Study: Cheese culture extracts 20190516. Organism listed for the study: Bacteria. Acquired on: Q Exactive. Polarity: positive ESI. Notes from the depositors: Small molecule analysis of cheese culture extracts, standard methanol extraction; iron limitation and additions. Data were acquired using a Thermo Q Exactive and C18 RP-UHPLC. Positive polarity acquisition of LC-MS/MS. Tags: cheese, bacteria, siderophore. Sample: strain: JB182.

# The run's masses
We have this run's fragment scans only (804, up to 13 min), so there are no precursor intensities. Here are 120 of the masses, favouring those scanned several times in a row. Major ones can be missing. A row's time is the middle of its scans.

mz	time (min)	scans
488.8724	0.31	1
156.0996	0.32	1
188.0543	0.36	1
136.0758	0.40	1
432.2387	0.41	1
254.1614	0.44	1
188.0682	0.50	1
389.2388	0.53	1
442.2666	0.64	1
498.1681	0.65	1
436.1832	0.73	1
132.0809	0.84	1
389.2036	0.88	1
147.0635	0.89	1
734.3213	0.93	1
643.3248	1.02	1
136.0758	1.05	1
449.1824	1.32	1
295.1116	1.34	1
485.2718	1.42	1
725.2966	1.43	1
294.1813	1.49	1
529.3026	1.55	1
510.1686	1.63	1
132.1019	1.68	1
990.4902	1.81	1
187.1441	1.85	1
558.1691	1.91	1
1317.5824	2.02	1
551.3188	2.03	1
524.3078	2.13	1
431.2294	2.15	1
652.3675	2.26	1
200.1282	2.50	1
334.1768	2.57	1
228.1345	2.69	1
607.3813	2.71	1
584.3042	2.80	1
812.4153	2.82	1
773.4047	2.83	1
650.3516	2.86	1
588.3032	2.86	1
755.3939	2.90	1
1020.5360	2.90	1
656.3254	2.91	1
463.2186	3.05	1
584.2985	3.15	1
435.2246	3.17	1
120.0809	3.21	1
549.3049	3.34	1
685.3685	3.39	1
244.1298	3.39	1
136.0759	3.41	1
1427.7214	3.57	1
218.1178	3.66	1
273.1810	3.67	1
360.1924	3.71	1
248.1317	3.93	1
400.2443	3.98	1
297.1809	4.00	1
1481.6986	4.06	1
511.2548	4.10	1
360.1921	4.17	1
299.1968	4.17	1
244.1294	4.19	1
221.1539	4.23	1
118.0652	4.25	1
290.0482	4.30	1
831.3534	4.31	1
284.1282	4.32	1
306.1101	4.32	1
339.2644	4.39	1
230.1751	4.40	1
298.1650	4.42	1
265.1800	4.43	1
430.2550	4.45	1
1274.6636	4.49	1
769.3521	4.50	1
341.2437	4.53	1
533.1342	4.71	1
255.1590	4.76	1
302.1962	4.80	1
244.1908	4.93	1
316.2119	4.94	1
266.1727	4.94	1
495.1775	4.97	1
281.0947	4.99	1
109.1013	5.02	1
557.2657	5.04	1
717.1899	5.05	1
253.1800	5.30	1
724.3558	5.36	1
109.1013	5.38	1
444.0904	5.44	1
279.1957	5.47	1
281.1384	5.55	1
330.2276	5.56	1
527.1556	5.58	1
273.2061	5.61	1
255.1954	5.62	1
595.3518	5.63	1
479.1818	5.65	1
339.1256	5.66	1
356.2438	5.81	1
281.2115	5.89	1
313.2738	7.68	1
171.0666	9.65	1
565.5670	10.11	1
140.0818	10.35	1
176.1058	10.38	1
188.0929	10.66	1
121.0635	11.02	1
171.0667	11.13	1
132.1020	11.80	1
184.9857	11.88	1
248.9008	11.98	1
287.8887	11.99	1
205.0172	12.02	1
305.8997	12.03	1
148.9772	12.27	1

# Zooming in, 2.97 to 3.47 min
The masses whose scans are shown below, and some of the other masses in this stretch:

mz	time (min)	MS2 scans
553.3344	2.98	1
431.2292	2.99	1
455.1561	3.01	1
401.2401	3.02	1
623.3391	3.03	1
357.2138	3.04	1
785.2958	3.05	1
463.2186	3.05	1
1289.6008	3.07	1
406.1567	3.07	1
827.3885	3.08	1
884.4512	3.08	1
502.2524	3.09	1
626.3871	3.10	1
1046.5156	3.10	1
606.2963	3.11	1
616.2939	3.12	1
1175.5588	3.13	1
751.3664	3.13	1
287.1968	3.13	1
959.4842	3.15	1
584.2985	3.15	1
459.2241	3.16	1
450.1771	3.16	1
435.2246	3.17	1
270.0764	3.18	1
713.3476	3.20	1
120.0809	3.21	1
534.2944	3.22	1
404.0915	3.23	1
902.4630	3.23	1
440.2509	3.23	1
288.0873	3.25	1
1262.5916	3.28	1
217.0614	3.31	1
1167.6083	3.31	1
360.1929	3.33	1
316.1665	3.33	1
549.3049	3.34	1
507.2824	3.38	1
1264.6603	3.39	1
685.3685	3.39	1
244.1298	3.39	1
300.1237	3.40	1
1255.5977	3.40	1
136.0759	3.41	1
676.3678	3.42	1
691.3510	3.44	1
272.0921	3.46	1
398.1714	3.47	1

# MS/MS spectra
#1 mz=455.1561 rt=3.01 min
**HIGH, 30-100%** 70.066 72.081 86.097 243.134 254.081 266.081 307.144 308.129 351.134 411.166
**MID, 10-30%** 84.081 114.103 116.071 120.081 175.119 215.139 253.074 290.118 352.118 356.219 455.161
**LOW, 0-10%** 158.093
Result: Candidate ion formulas, none certain: C22H23N4O7+ 0.57. Top candidate: [M+H]+ of C22H22N4O7. Under C22H23N4O7+: assigned ions: 411.166 C21H23N4O5+, 352.118 C20H18NO5+, 351.134 C20H19N2O4+, 308.129 C19H18NO3+, 307.144 C19H19N2O2+, 290.118 C19H16NO2+, 266.081 C16H12NO3+, 254.081 C15H12NO3+, 175.119 C6H15N4O2+, 158.093 C6H12N3O2+, 120.081 C8H10N+, 116.071 C5H10NO2+, 114.103 C5H12N3+, 86.097 C5H12N+, 84.081 C5H10N+, 72.081 C4H10N+, 70.066 C4H8N+. Precursor loses CO2 to 411.166.

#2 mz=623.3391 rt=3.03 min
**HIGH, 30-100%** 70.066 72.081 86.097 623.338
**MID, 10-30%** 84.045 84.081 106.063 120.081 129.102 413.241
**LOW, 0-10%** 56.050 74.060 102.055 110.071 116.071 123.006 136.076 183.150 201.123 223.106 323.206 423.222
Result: Ion C27H48N6NaO9+, likely [M+Na]+ of C27H48N6O9; structure open. This scan alone may not settle the call. (p = 0.73).
Peak assignments: 56.050 C3H6N+; 70.066 C4H8N+; 72.081 C4H10N+; 74.060 C3H8NO+; 84.045 C4H6NO+; 84.081 C5H10N+; 86.097 C5H12N+; 102.055 C4H8NO2+; 106.063 C5H9NNa+; 110.071 C5H8N3+; 116.071 C5H10NO2+; 120.081 C8H10N+; 123.006 C4H4NaO3+; 129.102 C6H13N2O+; 136.076 C8H10NO+; 183.150 C10H19N2O+; 201.123 C9H17N2O3+; 223.106 C9H16N2NaO3+; 623.338 C27H48N6NaO9+ (precursor)

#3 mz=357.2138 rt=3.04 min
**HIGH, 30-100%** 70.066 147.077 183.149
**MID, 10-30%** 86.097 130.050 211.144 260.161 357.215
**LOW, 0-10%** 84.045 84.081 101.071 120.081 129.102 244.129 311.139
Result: Ion C16H29N4O5+, likely [M+H]+ of C16H28N4O5; structure open. (p = 0.96).
Candidates for C16H28N4O5 [M+H]+, with the chance of each: Leu-Pro-Gln, CC(C)CC(N)C(=O)N1CCCC1C(=O)NC(CCC(N)=O)C(=O)O 0.24; Ile-Pro-Gln, CCC(C)C(N)C(=O)N1CCCC1C(=O)NC(CCC(N)=O)C(=O)O 0.15; something else 0.61
Peak assignments: 70.066 C4H8N+; 84.045 C4H6NO+; 84.081 C5H10N+; 86.097 C5H12N+; 120.081 C8H10N+; 129.102 C6H13N2O+; 130.050 C5H8NO3+; 147.077 C5H11N2O3+; 183.149 C10H19N2O+; 211.144 C11H19N2O2+; 244.129 C10H18N3O4+; 260.161 C11H22N3O4+; 357.215 C16H29N4O5+ (precursor)

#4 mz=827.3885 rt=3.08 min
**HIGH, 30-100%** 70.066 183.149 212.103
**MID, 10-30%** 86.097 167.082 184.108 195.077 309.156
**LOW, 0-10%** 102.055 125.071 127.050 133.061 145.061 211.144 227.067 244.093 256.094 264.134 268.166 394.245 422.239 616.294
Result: Fragments with one fitting formula: 167.082 C8H11N2O2+, 127.050 C5H7N2O2+, 102.055 C4H8NO2+, 86.097 C5H12N+, 70.066 C4H8N+.

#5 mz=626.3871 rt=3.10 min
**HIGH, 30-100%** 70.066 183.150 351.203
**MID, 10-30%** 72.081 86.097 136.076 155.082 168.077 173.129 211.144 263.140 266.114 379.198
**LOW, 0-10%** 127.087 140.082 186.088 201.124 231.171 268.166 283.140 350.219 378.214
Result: Candidate ion formulas, none certain: C29H52N7O8+ 0.10. Fragments with one fitting formula: 173.129 C8H17N2O2+, 168.077 C7H10N3O2+, 155.082 C7H11N2O2+, 140.082 C6H10N3O+, 136.076 C8H10NO+, 127.087 C6H11N2O+, 86.097 C5H12N+, 72.081 C4H10N+, 70.066 C4H8N+.

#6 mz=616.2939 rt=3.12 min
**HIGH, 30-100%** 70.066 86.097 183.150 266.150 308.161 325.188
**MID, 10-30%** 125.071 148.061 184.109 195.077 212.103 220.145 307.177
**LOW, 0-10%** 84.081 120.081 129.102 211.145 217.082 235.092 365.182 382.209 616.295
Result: Tentative composition C25H42N7O11+. (p = 0.54).
Peak assignments: 70.066 C4H8N+; 84.081 C5H10N+; 86.097 C5H12N+; 120.081 C8H10N+; 125.071 C6H9N2O+; 129.102 C6H13N2O+; 148.061 C5H10NO4+; 183.150 C10H19N2O+; 184.109 C8H14N3O2+; 195.077 C9H11N2O3+; 211.145 C11H19N2O2+; 212.103 C9H14N3O3+; 217.082 C8H13N2O5+; 220.145 C12H18N3O+; 235.092 C8H15N2O6+; 266.150 C13H20N3O3+; 307.177 C15H23N4O3+; 308.161 C15H22N3O4+; 325.188 C15H25N4O4+; 365.182 C17H25N4O5+; 616.295 C25H42N7O11+ (precursor)

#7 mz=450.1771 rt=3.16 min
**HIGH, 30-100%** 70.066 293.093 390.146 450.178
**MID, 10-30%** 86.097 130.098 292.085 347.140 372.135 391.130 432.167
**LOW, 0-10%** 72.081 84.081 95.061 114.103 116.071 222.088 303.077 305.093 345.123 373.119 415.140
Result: Ion C23H24N5O5+, likely [M+H]+ of C23H23N5O5; structure open. (p = 0.82).
Peak assignments: 70.066 C4H8N+; 72.081 C4H10N+; 84.081 C5H10N+; 86.097 C5H12N+; 95.061 C5H7N2+; 114.103 C5H12N3+; 116.071 C5H10NO2+; 130.098 C5H12N3O+; 222.088 C10H12N3O3+; 292.085 C17H12N2O3+•; 293.093 C17H13N2O3+; 303.077 C18H11N2O3+; 305.093 C18H13N2O3+; 345.123 C21H17N2O3+; 347.140 C21H19N2O3+; 372.135 C22H18N3O3+; 373.119 C22H17N2O4+; 390.146 C22H20N3O4+; 391.130 C22H19N2O5+; 415.140 C23H19N4O4+; 432.167 C23H22N5O4+; 450.178 C23H24N5O5+ (precursor)

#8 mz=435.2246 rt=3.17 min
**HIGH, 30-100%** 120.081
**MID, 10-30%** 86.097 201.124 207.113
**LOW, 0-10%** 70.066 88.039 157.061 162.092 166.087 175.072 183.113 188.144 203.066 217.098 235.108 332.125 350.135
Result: Candidate ion formulas, none certain: C21H31N4O6+ 0.16. Fragments with one fitting formula: 166.087 C9H12NO2+, 157.061 C6H9N2O3+, 120.081 C8H10N+, 86.097 C5H12N+.

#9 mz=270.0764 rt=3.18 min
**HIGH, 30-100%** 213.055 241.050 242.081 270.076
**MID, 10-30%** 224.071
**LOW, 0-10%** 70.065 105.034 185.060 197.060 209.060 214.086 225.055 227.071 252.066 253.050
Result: Ion formula C15H12NO4+; adduct and structure open. (p = 0.99).
Peak assignments: 185.060 C12H9O2+; 197.060 C13H9O2+; 209.060 C14H9O2+; 213.055 C13H9O3+; 214.086 C13H12NO2+; 224.071 C14H10NO2+; 225.055 C14H9O3+; 227.071 C14H11O3+; 241.050 C14H9O4+; 242.081 C14H12NO3+; 252.066 C15H10NO3+; 253.050 C15H9O4+; 270.076 C15H12NO4+ (precursor)

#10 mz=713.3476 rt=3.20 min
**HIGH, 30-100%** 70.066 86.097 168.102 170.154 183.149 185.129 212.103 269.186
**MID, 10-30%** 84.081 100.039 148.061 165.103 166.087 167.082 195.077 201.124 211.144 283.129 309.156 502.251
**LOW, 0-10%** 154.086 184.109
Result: Ion C30H49N8O12+, likely [M+H]+ of C30H48N8O12; structure open. (p = 0.90). Class: Polypeptides.
Peak assignments: 70.066 C4H8N+; 84.081 C5H10N+; 86.097 C5H12N+; 100.039 C4H6NO2+; 148.061 C5H10NO4+; 154.086 C8H12NO2+; 165.103 C9H13N2O+; 166.087 C9H12NO2+; 167.082 C8H11N2O2+; 168.102 C9H14NO2+; 170.154 C10H20NO+; 183.149 C10H19N2O+; 184.109 C8H14N3O2+; 185.129 C9H17N2O2+; 195.077 C9H11N2O3+; 201.124 C9H17N2O3+; 211.144 C11H19N2O2+; 212.103 C9H14N3O3+; 269.186 C14H25N2O3+; 283.129 C13H19N2O5+; 502.251 C21H36N5O9+

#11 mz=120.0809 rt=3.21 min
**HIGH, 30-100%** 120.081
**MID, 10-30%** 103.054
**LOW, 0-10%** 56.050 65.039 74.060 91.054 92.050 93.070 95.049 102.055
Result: Ion formula C8H10N+; adduct and structure open. (p = 1.00).
Peak assignments: 56.050 C3H6N+; 65.039 C5H5+; 91.054 C7H7+; 92.050 C6H6N+; 93.070 C7H9+; 103.054 C8H7+; 120.081 C8H10N+ (precursor)

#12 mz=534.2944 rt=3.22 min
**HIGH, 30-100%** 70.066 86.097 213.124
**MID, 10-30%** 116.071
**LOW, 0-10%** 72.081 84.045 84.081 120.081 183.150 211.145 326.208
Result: Ion C26H40N5O7+, likely [M+H]+ of C26H39N5O7; structure open. (p = 0.94).
Peak assignments: 70.066 C4H8N+; 84.081 C5H10N+; 86.097 C5H12N+; 116.071 C5H10NO2+; 120.081 C8H10N+; 183.150 C10H19N2O+; 211.145 C11H19N2O2+; 213.124 C10H17N2O3+; 326.208 C16H28N3O4+

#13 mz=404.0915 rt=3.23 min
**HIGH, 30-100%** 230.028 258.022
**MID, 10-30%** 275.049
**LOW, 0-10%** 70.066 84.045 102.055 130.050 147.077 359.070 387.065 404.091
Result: Level 4: C18H17N3O6S | [M+H]+.
Peak assignments: 84.045 C4H6NO+; 102.055 C4H8NO2+; 130.050 C5H8NO3+; 147.077 C5H11N2O3+; 230.028 C12H8NO2S+; 258.022 C13H8NO3S+; 275.049 C13H11N2O3S+; 359.070 C17H15N2O5S+; 387.065 C18H15N2O6S+; 404.091 C18H18N3O6S+ (precursor)

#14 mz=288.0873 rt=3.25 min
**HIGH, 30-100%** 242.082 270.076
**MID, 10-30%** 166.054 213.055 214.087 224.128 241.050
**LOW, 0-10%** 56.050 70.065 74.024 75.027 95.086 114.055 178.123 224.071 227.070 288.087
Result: Ion C15H14NO5+, likely [M+H]+ of C15H13NO5; structure open. (p = 0.77).
Peak assignments: 56.050 C3H6N+; 74.024 C2H4NO2+; 213.055 C13H9O3+; 214.087 C13H12NO2+; 224.071 C14H10NO2+; 241.050 C14H9O4+; 242.082 C14H12NO3+; 270.076 C15H12NO4+; 288.087 C15H14NO5+ (precursor)

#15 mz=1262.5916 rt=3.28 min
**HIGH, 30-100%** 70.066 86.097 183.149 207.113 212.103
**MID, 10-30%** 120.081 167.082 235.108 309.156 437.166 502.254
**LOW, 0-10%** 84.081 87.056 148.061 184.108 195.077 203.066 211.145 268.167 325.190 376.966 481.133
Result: Fragments with one fitting formula: 167.082 C8H11N2O2+, 148.061 C5H10NO4+, 120.081 C8H10N+, 87.056 C3H7N2O+, 86.097 C5H12N+, 84.081 C5H10N+, 70.066 C4H8N+.

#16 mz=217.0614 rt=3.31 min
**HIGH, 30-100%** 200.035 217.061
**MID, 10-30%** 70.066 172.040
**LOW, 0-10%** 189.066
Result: Ion formula C11H9N2O3+; adduct and structure open. (p = 1.00).
Peak assignments: 172.040 C10H6NO2+; 189.066 C10H9N2O2+; 200.035 C11H6NO3+; 217.061 C11H9N2O3+ (precursor)

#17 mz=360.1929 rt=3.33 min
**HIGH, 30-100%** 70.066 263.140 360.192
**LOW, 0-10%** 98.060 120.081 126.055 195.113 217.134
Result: Tentatively Pro-Pro-Phe, O=C(O)C(Cc1ccccc1)NC(=O)C1CCCN1C(=O)C1CCCN1 or a related isomer (C19H25N3O4, [M+H]+). (p = 0.52). Class: Polypeptides.
Candidates for C19H25N3O4 [M+H]+, with the chance of each: Pro-Pro-Phe, O=C(O)C(Cc1ccccc1)NC(=O)C1CCCN1C(=O)C1CCCN1 0.46; Pro-Phe-Pro, O=C(NC(Cc1ccccc1)C(=O)N1CCCC1C(=O)O)C1CCCN1 0.04; something else 0.50
Peak assignments: 70.066 C4H8N+; 98.060 C5H8NO+; 126.055 C6H8NO2+; 195.113 C10H15N2O2+; 217.134 C13H17N2O+; 263.140 C14H19N2O3+; 360.192 C19H26N3O4+ (precursor)

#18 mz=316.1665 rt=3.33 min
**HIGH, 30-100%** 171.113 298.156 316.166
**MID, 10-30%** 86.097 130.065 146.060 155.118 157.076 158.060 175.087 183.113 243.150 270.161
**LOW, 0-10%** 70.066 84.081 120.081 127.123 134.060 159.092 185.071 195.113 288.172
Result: C17H21N3O3, [M+H]+, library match (level 2). SMILES CC(C)CC1NC(=O)C2CC3(O)c4ccccc4NC3N2C1=O Regioisomers cannot be ruled out by MS2. Compound class: Indoles and derivatives.
Peak assignments: 84.081 C5H10N+; 86.097 C5H12N+; 120.081 C8H10N+; 127.123 C7H15N2+; 130.065 C9H8N+; 134.060 C8H8NO+; 146.060 C9H8NO+; 155.118 C8H15N2O+; 157.076 C10H9N2+; 158.060 C10H8NO+; 159.092 C10H11N2+; 171.113 C8H15N2O2+; 175.087 C10H11N2O+; 183.113 C9H15N2O2+; 185.071 C11H9N2O+; 195.113 C10H15N2O2+; 243.150 C15H19N2O+; 270.161 C16H20N3O+; 288.172 C16H22N3O2+; 298.156 C17H20N3O2+; 316.166 C17H22N3O3+ (precursor)

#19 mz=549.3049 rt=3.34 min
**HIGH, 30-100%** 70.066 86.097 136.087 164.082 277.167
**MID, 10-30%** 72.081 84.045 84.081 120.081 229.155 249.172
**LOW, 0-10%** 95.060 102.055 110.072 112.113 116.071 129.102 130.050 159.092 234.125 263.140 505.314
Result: Fragments with one fitting formula: 159.092 C10H11N2+, 136.087 C7H10N3+, 129.102 C6H13N2O+, 120.081 C8H10N+, 116.071 C5H10NO2+, 110.072 C5H8N3+, 102.055 C4H8NO2+, 95.060 C5H7N2+, 86.097 C5H12N+, 84.081 C5H10N+, 84.045 C4H6NO+, 72.081 C4H10N+, 70.066 C4H8N+.

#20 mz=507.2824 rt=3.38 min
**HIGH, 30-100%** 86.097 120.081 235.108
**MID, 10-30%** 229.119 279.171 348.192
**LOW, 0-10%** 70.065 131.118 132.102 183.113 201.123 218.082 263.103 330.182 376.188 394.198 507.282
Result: Ion C25H39N4O7+, likely [M+H]+ of C25H38N4O7; structure open. (p = 1.00). Class: Polypeptides.
Peak assignments: 70.065 C4H8N+; 86.097 C5H12N+; 120.081 C8H10N+; 132.102 C6H14NO2+; 183.113 C9H15N2O2+; 229.119 C10H17N2O4+; 235.108 C12H15N2O3+; 263.103 C13H15N2O4+; 279.171 C15H23N2O3+; 330.182 C18H24N3O3+; 348.192 C18H26N3O4+; 376.188 C19H26N3O5+; 394.198 C19H28N3O6+; 507.282 C25H39N4O7+ (precursor)

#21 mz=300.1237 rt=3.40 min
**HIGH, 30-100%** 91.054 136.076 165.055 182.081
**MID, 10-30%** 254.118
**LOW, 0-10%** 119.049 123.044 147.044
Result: Ion C17H18NO4+, likely [M+H]+ of C17H17NO4; structure open. (p = 0.99). Class: Carboxylic acids and derivatives.
Peak assignments: 91.054 C7H7+; 119.049 C8H7O+; 123.044 C7H7O2+; 136.076 C8H10NO+; 147.044 C9H7O2+; 165.055 C9H9O3+; 182.081 C9H12NO3+; 254.118 C16H16NO2+

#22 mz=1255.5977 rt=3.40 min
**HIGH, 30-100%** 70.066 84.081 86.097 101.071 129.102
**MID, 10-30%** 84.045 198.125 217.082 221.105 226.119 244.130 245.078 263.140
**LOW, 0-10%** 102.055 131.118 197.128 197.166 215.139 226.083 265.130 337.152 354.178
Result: Fragments with one fitting formula: 131.118 C6H15N2O+, 129.102 C6H13N2O+, 102.055 C4H8NO2+, 101.071 C4H9N2O+, 86.097 C5H12N+, 84.081 C5H10N+, 84.045 C4H6NO+, 70.066 C4H8N+.

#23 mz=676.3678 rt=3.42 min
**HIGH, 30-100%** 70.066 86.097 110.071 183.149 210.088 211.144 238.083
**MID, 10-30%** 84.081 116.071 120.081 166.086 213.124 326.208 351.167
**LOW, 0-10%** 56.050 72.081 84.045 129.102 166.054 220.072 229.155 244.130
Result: Ion C32H50N7O9+, likely [M+H]+ of C32H49N7O9; structure open. (p = 0.95). Class: Polypeptides.
Peak assignments: 56.050 C3H6N+; 70.066 C4H8N+; 72.081 C4H10N+; 84.045 C4H6NO+; 84.081 C5H10N+; 86.097 C5H12N+; 110.071 C5H8N3+; 116.071 C5H10NO2+; 120.081 C8H10N+; 129.102 C6H13N2O+; 166.086 C9H12NO2+; 183.149 C10H19N2O+; 210.088 C9H12N3O3+; 211.144 C11H19N2O2+; 213.124 C10H17N2O3+; 220.072 C10H10N3O3+; 229.155 C11H21N2O3+; 238.083 C10H12N3O4+; 244.130 C10H18N3O4+; 351.167 C16H23N4O5+

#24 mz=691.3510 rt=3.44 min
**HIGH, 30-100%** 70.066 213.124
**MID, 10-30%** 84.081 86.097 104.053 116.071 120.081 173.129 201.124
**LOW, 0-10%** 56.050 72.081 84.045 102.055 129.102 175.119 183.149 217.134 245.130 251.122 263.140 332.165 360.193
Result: Ion formula C33H51N6O8S+; adduct and structure open. (p = 0.98). Class: Polypeptides.
Peak assignments: 70.066 C4H8N+; 72.081 C4H10N+; 84.045 C4H6NO+; 84.081 C5H10N+; 86.097 C5H12N+; 104.053 C4H10NS+; 116.071 C5H10NO2+; 120.081 C8H10N+; 129.102 C6H13N2O+; 173.129 C8H17N2O2+; 183.149 C10H19N2O+; 201.124 C9H17N2O3+; 213.124 C10H17N2O3+; 217.134 C13H17N2O+; 263.140 C14H19N2O3+

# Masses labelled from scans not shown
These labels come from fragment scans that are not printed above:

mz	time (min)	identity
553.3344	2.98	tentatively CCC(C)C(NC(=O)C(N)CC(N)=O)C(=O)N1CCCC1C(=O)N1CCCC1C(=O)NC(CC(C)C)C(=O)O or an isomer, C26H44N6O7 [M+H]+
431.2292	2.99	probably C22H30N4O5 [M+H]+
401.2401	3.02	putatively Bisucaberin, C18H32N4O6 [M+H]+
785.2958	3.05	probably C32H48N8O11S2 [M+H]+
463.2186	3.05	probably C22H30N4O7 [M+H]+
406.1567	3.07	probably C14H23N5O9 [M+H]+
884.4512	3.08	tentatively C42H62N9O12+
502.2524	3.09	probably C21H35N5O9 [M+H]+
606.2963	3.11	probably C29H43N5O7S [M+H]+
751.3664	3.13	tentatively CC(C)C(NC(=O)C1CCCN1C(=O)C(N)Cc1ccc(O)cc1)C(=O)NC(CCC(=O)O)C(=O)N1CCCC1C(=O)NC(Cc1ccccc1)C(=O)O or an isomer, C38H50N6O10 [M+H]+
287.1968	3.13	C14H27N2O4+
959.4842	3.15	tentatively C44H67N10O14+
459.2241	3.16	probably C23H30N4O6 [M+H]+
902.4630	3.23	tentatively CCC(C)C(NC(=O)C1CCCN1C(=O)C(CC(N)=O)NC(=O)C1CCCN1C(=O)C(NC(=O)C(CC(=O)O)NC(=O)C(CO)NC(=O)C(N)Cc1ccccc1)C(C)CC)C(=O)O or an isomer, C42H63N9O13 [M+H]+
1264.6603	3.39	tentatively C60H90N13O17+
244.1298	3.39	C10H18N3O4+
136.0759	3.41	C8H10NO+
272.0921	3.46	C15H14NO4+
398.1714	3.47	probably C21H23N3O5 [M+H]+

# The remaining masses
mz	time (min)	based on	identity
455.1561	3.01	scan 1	unassigned
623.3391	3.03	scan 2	probably C27H48N6O9 [M+Na]+
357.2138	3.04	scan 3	probably C16H28N4O5 [M+H]+
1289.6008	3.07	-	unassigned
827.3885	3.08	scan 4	unassigned
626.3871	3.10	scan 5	unassigned
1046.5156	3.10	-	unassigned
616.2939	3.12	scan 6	tentatively C25H42N7O11+
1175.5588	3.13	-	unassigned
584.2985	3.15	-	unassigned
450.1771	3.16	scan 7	probably C23H23N5O5 [M+H]+
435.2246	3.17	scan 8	unassigned
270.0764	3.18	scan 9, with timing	probably [M+H-H2O]+ of the molecule that gives 288.0873 (C15H13NO5)
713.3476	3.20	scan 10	probably C30H48N8O12 [M+H]+
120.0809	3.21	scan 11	C8H10N+
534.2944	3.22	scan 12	probably C26H39N5O7 [M+H]+
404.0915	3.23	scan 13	probably C18H17N3O6S [M+H]+
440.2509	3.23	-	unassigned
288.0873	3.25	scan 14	probably C15H13NO5 [M+H]+
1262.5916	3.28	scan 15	unassigned
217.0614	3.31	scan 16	C11H9N2O3+
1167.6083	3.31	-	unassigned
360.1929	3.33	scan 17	tentatively Pro-Pro-Phe or an isomer, C19H25N3O4 [M+H]+
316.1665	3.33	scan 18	putatively CC(C)CC1NC(=O)C2CC3(O)c4ccccc4NC3N2C1=O or an isomer, C17H21N3O3 [M+H]+
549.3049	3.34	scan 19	unassigned
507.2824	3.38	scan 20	probably C25H38N4O7 [M+H]+
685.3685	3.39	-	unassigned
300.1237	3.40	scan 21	probably C17H17NO4 [M+H]+
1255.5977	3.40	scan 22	unassigned
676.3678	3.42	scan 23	probably C32H49N7O9 [M+H]+
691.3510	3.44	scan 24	C33H51N6O8S+

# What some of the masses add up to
- At 3.25 min, 2 masses probably come from one molecule, C15H13NO5: 288.0873 [M+H]+ and 270.0764 [M+H-H2O]+.